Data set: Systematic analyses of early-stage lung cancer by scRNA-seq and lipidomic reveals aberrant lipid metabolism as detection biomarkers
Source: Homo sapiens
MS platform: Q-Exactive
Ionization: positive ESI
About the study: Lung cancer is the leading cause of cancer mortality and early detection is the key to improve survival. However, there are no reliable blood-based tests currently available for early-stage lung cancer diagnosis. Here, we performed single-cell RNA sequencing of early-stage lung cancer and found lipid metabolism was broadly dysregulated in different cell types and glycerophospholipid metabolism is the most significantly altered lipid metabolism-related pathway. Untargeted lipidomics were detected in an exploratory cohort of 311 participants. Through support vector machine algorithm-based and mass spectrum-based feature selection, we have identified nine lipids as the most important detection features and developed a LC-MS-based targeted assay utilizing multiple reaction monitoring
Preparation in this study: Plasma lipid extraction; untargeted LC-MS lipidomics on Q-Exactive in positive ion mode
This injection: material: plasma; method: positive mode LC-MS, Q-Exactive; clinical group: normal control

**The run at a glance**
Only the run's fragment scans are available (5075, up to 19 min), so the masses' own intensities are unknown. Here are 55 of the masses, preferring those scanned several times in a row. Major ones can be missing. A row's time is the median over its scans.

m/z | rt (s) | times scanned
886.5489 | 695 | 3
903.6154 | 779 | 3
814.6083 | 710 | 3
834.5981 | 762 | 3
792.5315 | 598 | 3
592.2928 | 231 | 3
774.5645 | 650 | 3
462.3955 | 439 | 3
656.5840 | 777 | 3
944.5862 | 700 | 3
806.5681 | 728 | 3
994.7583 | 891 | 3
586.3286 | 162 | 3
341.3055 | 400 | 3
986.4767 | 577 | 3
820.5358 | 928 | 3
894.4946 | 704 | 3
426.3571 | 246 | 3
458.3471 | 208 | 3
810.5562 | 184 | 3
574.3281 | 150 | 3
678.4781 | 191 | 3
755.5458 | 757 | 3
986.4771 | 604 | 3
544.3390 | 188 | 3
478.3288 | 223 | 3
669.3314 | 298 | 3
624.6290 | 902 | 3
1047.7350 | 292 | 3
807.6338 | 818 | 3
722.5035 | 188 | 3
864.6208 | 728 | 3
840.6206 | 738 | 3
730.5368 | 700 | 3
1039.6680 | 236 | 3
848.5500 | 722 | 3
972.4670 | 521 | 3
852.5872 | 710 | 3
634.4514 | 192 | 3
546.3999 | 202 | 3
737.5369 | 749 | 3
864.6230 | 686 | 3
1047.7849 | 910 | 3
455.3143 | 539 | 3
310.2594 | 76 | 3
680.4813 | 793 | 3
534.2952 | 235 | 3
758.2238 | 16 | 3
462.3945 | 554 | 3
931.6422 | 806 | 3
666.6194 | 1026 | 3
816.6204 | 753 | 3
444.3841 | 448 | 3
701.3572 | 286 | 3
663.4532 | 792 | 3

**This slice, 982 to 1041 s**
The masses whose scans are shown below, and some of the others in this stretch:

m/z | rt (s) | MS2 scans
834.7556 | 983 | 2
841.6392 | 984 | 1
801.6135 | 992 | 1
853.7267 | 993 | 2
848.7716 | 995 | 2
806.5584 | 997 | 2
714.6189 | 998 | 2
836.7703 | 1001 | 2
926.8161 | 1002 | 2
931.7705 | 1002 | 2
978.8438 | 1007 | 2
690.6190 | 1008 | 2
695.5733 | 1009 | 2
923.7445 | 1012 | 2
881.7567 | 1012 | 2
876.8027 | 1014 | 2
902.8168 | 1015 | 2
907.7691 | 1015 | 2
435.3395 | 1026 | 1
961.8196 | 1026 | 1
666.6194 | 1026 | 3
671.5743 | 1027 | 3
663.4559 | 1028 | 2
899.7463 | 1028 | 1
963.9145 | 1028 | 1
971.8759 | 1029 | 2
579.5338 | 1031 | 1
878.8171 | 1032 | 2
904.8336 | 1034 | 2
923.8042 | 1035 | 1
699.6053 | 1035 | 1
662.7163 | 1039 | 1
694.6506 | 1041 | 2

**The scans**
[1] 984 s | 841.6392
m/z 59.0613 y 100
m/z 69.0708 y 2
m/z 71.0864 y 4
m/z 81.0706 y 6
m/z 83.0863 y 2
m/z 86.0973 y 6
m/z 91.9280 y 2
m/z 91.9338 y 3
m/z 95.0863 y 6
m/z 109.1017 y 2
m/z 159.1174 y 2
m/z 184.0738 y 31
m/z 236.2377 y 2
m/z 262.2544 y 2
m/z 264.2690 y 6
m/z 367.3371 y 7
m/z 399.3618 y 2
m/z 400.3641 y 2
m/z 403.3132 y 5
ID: Fragments with one fitting formula: 95.0863 C7H11+, 86.0973 C5H12N+, 81.0706 C6H9+, 59.0613 C2H7N2+.

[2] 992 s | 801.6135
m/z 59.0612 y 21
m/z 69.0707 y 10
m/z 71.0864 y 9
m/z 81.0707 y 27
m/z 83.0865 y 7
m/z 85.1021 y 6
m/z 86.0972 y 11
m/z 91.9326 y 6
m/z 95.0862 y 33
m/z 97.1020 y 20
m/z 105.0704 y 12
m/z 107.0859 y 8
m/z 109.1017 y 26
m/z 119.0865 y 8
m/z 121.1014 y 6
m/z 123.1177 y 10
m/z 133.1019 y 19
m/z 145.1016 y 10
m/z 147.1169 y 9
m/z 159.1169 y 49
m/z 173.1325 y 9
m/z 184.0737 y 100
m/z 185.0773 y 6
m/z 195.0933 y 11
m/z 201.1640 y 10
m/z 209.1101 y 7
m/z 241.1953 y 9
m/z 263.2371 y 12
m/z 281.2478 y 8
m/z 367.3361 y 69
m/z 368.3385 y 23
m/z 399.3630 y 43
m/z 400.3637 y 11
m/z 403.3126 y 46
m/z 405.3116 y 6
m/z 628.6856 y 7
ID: Fragments with one fitting formula: 109.1017 C8H13+, 97.1020 C7H13+, 95.0862 C7H11+, 81.0707 C6H9+, 59.0612 C2H7N2+.

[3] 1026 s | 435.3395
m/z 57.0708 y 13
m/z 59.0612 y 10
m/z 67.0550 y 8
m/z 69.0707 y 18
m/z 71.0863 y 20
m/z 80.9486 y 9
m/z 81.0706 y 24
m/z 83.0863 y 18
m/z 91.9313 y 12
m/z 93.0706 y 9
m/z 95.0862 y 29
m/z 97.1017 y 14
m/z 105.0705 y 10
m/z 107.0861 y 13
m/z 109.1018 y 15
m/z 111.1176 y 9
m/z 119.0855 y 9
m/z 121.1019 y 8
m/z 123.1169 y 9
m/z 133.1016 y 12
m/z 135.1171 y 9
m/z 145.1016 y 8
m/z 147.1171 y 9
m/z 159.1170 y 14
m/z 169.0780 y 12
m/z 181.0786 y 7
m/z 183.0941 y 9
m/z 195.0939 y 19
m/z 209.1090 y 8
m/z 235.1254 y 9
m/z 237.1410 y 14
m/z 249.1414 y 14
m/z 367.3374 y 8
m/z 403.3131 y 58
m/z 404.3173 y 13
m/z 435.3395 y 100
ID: Losses from the precursor: CH4O to 403.3131. Fragments with one fitting formula: 95.0862 C7H11+, 83.0863 C6H11+, 81.0706 C6H9+, 71.0863 C5H11+, 69.0707 C5H9+. Formula candidates: C29H43N2O+, score 0.13.

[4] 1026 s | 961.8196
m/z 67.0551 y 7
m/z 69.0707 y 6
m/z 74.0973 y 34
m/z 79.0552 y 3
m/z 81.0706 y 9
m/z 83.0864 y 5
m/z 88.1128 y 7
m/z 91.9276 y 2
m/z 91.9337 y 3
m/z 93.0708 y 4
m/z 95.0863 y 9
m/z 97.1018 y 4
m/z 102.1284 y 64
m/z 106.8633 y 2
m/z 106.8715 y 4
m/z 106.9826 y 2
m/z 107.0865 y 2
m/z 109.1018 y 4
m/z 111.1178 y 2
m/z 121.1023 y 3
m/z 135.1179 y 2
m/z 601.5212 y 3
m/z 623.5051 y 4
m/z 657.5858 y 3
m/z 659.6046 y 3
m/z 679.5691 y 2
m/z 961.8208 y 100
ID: Composition C61H110NaO6+; not identified further.

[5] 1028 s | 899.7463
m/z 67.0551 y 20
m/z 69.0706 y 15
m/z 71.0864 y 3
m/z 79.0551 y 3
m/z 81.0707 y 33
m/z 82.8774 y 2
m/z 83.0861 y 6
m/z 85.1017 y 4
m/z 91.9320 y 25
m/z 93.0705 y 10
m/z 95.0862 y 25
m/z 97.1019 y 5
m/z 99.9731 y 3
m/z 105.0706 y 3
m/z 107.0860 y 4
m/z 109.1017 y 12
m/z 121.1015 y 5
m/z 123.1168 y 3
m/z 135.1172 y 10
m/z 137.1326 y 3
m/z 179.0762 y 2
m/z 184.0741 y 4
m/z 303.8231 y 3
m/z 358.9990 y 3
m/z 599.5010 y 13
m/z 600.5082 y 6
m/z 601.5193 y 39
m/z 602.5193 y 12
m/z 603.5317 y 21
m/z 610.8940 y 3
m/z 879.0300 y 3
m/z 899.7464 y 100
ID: Ion formula probably C55H104KO6+.

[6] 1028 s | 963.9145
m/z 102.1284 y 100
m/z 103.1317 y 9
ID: Ion formula probably C61H120NO6+. What was isolated is the M+1 isotope of that ion. Estimated probability 0.74.

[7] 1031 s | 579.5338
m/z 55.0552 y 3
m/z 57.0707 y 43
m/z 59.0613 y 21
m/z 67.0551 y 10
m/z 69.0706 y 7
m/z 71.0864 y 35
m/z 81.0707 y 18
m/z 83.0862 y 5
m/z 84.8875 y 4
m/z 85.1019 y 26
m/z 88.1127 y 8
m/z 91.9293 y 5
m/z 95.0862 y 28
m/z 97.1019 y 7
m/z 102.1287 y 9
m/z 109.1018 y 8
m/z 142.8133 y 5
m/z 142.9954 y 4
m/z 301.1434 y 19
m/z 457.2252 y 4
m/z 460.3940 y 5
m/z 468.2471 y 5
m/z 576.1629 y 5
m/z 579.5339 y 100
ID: Ion formula probably C37H71O4+.

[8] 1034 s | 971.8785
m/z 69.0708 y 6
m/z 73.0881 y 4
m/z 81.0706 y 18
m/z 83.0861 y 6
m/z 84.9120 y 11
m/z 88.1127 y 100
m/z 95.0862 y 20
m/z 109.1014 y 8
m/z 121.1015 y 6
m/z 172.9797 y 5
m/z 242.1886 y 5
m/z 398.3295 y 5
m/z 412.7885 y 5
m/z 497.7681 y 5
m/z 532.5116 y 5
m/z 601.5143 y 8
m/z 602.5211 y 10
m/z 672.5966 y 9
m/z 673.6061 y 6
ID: Ion formula probably C62H116NO6+. What was isolated is the M+1 isotope of that ion. Estimated probability 0.89.

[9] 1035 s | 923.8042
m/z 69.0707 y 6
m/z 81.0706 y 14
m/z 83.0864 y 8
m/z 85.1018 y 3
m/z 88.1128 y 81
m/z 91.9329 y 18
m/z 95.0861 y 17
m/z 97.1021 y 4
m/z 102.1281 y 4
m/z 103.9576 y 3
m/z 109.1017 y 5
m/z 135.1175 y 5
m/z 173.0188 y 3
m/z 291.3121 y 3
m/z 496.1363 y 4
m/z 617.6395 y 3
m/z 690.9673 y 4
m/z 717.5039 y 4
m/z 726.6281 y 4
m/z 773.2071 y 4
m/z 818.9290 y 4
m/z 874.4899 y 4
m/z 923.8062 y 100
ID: Ion formula probably C58H108NaO6+. A better scan would help confirm this.

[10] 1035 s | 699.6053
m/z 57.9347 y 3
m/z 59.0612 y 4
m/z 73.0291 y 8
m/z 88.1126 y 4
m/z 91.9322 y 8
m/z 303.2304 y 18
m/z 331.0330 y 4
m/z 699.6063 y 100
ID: C47H80NaO2+; most likely C47H80O2 as [M+Na]+. No structure assigned. A better scan would help confirm this. Estimated probability 0.90.
Ranked candidates for C47H80O2 [M+Na]+: SE 29:1/18:2, CCCCCC=CCC=CCCCCCCCC(=O)OC1CCC2(C)C(=CCC3C2CCC2(C)C(C(C)CCC(CC)C(C)C)CCC32)C1, p=29% | CCCCCC=CCC=CCCCCCCCC(=O)OC1CCC2(C)C3CCC4(C)C(CCC4C(C)CCC(C)C(C)C)C3=CCC2C1C (in silico), p=4% | not listed, p=67%

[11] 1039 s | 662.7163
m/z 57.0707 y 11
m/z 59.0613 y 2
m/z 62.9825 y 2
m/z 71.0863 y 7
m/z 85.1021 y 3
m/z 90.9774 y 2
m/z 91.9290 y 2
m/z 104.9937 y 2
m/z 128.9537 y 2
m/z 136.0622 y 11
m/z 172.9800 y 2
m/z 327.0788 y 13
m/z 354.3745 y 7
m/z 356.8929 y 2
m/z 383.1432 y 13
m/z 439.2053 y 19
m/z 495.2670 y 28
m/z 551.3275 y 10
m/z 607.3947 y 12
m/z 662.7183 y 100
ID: Fragments with one fitting formula: 85.1021 C6H13+, 71.0863 C5H11+, 59.0613 C2H7N2+, 57.0707 C4H9+.

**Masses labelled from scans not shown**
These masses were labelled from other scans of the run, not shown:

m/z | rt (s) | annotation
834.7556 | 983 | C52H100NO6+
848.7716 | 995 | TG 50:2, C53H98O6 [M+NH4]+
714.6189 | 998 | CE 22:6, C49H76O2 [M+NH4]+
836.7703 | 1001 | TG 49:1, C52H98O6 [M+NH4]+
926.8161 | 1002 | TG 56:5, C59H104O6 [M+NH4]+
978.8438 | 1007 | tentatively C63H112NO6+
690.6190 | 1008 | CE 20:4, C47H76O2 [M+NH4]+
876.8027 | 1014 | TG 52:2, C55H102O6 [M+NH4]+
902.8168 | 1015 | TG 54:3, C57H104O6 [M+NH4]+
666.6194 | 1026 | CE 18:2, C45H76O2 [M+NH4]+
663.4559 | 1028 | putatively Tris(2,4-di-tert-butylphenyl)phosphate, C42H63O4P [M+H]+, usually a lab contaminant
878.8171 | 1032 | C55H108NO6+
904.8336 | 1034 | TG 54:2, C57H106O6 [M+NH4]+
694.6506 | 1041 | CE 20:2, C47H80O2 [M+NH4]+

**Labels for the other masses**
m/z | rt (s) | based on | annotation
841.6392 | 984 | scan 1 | not assigned
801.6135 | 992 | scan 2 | not assigned
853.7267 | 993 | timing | probably [M+Na]+ of the molecule that gives 848.7716 (TG 50:2)
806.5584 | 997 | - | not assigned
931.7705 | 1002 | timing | probably [M+Na]+ of the molecule that gives 926.8161 (TG 56:5)
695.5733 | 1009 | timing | probably [M+Na]+ of the molecule that gives 690.6190 (CE 20:4)
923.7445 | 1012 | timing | probably [M+K]+ of the molecule that gives 902.8168 (TG 54:3)
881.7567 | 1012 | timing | probably [M+Na]+ of the molecule that gives 876.8027 (TG 52:2)
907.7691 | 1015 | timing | probably [M+Na]+ of the molecule that gives 902.8168 (TG 54:3)
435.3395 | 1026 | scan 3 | not assigned
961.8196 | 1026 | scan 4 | probably C61H110NaO6+
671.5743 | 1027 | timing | probably [M+Na]+ of the molecule that gives 666.6194 (CE 18:2)
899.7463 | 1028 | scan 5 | tentatively C55H104KO6+
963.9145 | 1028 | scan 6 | perhaps an isotope peak of C61H120NO6+
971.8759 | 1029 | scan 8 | perhaps an isotope peak of C62H116NO6+
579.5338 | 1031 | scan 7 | tentatively C37H71O4+
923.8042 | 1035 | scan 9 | tentatively C58H108NaO6+
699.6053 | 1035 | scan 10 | probably C47H80O2 [M+Na]+
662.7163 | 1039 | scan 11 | not assigned

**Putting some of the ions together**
- At 995 s, 2 masses probably come from one molecule, TG 50:2 (C53H98O6): 848.7716 [M+NH4]+ and 853.7267 [M+Na]+.
- At 1002 s, 2 masses probably come from one molecule, TG 56:5 (C59H104O6): 926.8161 [M+NH4]+ and 931.7705 [M+Na]+.
- At 1008 s, 2 masses probably come from one molecule, CE 20:4 (C47H76O2): 690.6190 [M+NH4]+ and 695.5733 [M+Na]+.
- At 1014 s, 2 masses probably come from one molecule, TG 52:2 (C55H102O6): 876.8027 [M+NH4]+ and 881.7567 [M+Na]+.
- At 1015 s, 3 masses probably come from one molecule, TG 54:3 (C57H104O6): 902.8168 [M+NH4]+, 907.7691 [M+Na]+ and 923.7445 [M+K]+.
- At 1026 s, 2 masses probably come from one molecule, CE 18:2 (C45H76O2): 666.6194 [M+NH4]+ and 671.5743 [M+Na]+.